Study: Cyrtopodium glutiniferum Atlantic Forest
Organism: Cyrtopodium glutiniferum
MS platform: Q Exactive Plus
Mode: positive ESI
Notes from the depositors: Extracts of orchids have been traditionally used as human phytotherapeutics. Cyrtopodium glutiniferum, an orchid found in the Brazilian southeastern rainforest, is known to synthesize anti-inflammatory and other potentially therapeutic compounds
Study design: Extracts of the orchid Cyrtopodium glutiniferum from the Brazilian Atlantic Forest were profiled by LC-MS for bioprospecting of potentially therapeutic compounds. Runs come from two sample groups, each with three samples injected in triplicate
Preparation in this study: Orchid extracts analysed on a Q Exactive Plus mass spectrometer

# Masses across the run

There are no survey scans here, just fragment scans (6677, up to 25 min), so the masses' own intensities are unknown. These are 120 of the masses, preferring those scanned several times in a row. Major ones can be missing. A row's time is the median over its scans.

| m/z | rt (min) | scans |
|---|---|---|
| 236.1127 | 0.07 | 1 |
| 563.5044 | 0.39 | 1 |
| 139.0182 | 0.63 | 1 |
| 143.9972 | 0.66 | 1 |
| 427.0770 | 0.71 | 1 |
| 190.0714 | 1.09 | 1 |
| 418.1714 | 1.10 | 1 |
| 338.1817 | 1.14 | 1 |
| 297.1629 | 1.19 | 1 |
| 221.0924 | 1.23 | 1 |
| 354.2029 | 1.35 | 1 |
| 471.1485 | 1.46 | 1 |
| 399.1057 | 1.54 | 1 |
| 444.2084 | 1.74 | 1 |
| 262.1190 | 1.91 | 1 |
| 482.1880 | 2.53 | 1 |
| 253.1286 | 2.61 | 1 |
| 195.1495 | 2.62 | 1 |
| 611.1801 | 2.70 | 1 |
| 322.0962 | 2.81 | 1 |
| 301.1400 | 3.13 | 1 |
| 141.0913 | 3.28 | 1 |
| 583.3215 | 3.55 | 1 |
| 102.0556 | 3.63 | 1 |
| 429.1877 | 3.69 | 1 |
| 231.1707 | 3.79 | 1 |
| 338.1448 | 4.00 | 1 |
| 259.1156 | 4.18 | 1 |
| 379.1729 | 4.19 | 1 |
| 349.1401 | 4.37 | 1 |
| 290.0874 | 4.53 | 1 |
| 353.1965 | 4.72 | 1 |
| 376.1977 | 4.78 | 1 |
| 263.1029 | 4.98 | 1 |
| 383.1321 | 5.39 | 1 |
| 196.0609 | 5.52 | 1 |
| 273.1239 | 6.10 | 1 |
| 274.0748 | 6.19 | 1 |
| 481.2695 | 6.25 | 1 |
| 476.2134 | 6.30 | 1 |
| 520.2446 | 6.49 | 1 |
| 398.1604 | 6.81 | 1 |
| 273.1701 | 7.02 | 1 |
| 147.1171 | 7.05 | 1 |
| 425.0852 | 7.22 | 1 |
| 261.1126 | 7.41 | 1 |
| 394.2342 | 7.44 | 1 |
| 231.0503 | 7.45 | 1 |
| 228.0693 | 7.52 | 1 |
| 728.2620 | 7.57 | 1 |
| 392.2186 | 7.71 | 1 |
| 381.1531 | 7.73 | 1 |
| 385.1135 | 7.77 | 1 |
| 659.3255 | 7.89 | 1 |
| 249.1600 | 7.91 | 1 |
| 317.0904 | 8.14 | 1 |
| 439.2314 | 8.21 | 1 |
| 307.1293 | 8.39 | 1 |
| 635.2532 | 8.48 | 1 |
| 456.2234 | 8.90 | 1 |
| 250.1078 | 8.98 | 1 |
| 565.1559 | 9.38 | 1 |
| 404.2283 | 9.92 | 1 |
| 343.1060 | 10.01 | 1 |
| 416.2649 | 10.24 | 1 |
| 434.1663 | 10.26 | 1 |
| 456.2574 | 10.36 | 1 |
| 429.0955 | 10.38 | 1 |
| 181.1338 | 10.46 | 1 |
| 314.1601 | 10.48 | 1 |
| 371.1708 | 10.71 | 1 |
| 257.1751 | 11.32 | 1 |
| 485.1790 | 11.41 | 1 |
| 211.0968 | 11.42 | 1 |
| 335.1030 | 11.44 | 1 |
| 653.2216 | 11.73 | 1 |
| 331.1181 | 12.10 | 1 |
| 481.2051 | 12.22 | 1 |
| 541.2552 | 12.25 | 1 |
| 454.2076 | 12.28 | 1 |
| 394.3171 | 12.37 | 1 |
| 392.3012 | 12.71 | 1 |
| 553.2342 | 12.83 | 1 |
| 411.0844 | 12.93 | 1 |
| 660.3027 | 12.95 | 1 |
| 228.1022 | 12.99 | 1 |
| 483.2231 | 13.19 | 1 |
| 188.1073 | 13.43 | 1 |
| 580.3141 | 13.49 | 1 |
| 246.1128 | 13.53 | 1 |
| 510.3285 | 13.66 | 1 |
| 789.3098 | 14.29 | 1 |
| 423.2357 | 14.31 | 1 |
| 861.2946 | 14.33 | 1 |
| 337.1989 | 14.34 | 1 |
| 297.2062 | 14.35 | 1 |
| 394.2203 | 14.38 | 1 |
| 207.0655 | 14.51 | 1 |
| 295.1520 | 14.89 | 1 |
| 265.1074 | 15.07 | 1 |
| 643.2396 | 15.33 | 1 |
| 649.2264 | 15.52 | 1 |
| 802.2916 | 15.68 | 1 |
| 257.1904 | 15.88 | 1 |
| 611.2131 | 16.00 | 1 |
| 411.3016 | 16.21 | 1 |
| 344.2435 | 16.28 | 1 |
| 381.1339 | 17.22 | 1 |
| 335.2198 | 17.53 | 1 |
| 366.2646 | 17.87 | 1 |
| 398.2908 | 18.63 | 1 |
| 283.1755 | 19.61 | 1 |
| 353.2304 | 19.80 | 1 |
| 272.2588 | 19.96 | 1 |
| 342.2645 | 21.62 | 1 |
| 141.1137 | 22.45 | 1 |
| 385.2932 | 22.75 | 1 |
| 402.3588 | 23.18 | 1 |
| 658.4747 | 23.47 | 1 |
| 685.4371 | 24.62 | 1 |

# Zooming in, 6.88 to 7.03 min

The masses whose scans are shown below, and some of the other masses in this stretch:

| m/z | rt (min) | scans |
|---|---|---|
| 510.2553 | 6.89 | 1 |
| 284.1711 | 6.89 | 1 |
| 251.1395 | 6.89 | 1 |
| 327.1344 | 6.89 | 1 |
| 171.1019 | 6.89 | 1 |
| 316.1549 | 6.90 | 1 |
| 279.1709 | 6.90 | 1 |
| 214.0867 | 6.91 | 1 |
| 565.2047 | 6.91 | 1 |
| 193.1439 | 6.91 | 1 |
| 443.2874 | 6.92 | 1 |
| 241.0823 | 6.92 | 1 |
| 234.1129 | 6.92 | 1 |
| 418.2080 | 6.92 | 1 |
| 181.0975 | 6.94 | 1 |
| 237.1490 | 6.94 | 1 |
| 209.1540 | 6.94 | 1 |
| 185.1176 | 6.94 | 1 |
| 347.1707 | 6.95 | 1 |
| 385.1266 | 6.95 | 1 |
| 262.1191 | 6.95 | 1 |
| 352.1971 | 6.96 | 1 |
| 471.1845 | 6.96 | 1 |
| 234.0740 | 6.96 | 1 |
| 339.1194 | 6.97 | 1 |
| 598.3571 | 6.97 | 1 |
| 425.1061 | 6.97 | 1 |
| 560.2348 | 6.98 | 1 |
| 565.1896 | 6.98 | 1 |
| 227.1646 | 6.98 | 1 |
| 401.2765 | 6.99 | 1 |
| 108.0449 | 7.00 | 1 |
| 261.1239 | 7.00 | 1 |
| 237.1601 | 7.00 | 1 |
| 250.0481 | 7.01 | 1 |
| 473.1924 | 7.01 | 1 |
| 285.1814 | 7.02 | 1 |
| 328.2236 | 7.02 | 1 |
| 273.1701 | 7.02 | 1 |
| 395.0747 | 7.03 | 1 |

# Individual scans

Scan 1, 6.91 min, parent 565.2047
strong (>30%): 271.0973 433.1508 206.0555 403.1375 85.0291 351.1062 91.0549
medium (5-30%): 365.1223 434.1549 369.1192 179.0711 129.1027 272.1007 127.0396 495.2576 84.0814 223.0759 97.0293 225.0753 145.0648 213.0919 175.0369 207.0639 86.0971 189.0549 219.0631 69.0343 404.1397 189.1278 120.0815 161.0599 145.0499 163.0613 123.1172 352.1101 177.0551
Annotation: Fragments with one fitting formula: 129.1027 C6H13N2O+, 127.0396 C6H7O3+, 91.0549 C7H7+, 85.0291 C4H5O2+, 84.0814 C5H10N+.

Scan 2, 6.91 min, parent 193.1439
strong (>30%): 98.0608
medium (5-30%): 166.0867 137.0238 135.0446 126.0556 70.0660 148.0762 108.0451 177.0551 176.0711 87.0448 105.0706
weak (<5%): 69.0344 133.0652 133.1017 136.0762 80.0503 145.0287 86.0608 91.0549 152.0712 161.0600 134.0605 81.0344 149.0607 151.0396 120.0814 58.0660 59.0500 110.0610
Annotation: Fragments with one fitting formula: 70.0660 C4H8N+.

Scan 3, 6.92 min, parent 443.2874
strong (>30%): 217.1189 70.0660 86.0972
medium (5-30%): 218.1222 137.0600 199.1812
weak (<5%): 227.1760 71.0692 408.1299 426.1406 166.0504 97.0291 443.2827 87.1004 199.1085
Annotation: Likely formula C21H38N4O6 ([M+H]+, ion C21H39N4O6+). Class: Polypeptides.
Chance of each structure for C21H38N4O6 [M+H]+:
- CCC(C)C(N)C(=O)NC(C(=O)N1CCCC1C(=O)NC(C(=O)O)C(C)O)C(C)CC (in silico): 0.05
- CCC(C)C(NC(=O)C(N)CC(C)C)C(=O)N1CCCC1C(=O)NC(C(=O)O)C(C)O (in silico): 0.04
- CCC(C)C(N)C(=O)NC(CC(C)C)C(=O)N1CCCC1C(=O)NC(C(=O)O)C(C)O (in silico): 0.03
- not listed: 0.88

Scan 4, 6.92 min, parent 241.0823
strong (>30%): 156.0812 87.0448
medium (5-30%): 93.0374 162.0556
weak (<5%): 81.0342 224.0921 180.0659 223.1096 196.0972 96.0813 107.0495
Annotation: Fragments with one fitting formula: 87.0448 C4H7O2+.

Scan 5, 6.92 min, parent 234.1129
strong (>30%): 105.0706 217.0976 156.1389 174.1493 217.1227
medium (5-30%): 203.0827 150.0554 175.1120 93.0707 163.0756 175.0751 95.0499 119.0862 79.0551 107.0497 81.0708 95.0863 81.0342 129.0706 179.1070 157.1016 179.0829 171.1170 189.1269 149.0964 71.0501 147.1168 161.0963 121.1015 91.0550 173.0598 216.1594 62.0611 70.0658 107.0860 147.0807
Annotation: Ion formula probably C13H16NO3+.

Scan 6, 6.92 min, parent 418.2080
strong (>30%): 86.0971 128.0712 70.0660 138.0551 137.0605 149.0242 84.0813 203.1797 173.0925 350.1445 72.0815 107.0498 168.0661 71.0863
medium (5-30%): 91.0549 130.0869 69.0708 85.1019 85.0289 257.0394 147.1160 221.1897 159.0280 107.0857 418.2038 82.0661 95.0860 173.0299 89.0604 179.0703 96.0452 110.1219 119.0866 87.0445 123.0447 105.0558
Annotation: Ion formula probably C19H32NO9+.

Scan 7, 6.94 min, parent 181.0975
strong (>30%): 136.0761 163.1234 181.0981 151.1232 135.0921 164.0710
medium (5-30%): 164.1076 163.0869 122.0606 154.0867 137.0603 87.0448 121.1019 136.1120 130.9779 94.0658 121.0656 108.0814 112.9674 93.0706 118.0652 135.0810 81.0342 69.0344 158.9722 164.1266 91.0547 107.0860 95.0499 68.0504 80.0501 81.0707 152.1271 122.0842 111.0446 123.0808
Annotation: Composition C9H13N2O2+; not identified further.

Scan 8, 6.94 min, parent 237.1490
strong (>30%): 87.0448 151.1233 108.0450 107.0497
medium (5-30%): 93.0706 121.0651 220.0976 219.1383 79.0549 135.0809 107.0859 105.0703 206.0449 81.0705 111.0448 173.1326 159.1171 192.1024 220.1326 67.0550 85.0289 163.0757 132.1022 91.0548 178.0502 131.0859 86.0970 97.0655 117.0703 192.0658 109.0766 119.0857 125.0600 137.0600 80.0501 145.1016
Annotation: Mass differences fit H2O to 219.1383, CH2O2 + H2O to 173.1326. Fragments with one fitting formula: 121.0651 C8H9O+, 107.0497 C7H7O+, 93.0706 C7H9+, 87.0448 C4H7O2+, 79.0549 C6H7+.

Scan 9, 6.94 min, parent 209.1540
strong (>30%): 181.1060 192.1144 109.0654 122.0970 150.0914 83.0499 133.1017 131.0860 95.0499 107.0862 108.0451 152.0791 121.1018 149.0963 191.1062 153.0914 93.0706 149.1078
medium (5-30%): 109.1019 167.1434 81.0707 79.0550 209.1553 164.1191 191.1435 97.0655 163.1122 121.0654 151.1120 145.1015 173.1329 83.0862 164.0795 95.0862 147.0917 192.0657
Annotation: Composition C13H21O2+; not identified further. Possibly formed in the source.

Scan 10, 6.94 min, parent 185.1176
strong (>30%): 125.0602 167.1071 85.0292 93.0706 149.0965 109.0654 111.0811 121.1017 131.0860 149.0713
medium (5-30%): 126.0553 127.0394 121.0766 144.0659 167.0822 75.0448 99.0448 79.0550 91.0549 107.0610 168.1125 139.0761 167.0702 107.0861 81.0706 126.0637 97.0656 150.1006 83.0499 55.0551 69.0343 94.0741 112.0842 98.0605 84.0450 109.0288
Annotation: Composition C10H17O3+; not identified further.

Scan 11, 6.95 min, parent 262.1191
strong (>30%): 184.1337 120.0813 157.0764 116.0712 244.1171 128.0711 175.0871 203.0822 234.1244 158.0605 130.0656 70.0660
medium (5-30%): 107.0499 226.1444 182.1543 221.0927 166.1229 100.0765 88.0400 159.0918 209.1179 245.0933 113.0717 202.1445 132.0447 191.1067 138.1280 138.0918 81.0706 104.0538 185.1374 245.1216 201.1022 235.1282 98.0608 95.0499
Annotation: Ion formula probably C13H16N3O3+.

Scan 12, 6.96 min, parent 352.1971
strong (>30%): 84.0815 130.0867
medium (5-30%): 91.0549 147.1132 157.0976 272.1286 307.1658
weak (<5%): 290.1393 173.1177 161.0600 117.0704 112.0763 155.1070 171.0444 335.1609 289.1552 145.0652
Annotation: Candidate ion formulas, none certain: C15H30NO8+, score 0.68. Fragments with one fitting formula: 130.0867 C6H12NO2+, 91.0549 C7H7+, 84.0815 C5H10N+.

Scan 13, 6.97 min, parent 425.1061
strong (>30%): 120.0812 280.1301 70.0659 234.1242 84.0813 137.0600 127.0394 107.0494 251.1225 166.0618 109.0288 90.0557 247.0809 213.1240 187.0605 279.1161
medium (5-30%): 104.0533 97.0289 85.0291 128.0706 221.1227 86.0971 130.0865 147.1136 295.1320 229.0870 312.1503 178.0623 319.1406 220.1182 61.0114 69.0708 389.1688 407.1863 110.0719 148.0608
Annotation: Fragments with one fitting formula: 127.0394 C6H7O3+, 120.0812 C8H10N+, 107.0494 C7H7O+, 84.0813 C5H10N+, 70.0659 C4H8N+.

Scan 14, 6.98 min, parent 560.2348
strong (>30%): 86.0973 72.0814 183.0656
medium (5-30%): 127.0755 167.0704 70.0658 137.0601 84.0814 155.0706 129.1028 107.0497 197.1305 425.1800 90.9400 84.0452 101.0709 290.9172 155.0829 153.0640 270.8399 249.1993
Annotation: Composition C25H38NO13+; not identified further. A better scan would help confirm this.

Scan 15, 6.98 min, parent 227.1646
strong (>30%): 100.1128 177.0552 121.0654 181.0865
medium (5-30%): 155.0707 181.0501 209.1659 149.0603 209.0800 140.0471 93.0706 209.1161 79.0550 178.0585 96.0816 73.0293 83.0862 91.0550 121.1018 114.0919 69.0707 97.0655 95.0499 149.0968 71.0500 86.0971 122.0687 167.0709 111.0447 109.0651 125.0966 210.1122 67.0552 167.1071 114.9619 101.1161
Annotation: Ion formula probably C13H23O3+. Some main peaks are unassigned, so the spectrum may be mixed.

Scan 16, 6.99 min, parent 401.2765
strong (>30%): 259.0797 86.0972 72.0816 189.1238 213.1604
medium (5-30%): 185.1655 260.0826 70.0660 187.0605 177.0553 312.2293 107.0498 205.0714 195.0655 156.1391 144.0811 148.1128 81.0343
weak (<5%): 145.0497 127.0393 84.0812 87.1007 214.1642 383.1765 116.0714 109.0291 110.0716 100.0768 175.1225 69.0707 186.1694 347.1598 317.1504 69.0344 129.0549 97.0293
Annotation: Composition C19H37N4O5+; not identified further. Class: Polypeptides.

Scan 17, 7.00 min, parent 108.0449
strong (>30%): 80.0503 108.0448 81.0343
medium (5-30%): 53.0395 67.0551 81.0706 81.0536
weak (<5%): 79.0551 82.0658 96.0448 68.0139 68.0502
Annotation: Candidate ion formulas, none certain: C6H6NO+, score 0.60. Mass differences fit HCN to 81.0343, CO to 80.0503. Fragments with one fitting formula: 81.0343 C5H5O+, 80.0503 C5H6N+.

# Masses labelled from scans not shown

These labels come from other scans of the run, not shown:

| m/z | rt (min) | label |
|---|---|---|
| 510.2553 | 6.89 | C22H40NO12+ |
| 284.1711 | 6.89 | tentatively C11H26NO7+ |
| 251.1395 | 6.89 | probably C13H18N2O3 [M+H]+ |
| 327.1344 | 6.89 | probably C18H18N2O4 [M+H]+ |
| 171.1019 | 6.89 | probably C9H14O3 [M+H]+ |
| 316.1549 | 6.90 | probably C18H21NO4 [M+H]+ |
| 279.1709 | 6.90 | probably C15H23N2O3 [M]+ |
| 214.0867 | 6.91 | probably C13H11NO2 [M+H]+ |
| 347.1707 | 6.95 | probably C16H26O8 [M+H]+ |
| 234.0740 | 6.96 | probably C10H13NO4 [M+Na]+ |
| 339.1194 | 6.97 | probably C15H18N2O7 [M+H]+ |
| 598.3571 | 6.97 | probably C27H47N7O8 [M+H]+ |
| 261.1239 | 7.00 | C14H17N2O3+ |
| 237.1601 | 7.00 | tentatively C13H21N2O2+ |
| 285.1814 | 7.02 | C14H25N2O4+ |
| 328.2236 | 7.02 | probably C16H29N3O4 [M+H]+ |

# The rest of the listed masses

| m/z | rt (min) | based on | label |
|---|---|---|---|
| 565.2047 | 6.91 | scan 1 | unassigned |
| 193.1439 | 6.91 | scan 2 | unassigned |
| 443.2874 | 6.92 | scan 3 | probably C21H38N4O6 [M+H]+ |
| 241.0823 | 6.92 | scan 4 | unassigned |
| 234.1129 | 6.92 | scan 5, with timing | probably [M+H-NH3]+ of the molecule that gives 251.1395 (C13H18N2O3) |
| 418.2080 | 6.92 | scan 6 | tentatively C19H32NO9+ |
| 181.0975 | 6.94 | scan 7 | C9H13N2O2+ |
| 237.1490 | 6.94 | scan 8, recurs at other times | unassigned (perhaps background, or a peak's tail) |
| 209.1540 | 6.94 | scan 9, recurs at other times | C13H21O2+ (perhaps background, or a peak's tail) |
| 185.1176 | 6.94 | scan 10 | C10H17O3+ |
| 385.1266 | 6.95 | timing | probably [M+K]+ of the molecule that gives 347.1707 (C16H26O8) |
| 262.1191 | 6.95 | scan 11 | tentatively C13H16N3O3+ |
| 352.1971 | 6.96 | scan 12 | unassigned |
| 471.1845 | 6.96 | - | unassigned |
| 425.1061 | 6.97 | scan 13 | unassigned |
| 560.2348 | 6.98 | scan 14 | probably C25H38NO13+ |
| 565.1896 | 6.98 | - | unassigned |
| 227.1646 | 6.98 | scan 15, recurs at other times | tentatively C13H23O3+ (the spectrum may be mixed) (perhaps background, or a peak's tail) |
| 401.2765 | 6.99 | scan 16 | C19H37N4O5+ |
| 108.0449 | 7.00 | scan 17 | unassigned |
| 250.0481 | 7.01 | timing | probably [M+K]+ of the molecule that gives 234.0740 (C10H13NO4) |
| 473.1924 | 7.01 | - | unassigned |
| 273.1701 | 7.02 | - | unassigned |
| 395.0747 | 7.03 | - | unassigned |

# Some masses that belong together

- At 6.89 min, 2 masses probably come from one molecule, C13H18N2O3: 251.1395 [M+H]+ and 234.1129 [M+H-NH3]+.
- At 6.95 min, 2 masses probably come from one molecule, C16H26O8: 347.1707 [M+H]+ and 385.1266 [M+K]+.
- At 6.96 min, 2 masses probably come from one molecule, C10H13NO4: 234.0740 [M+Na]+ and 250.0481 [M+K]+.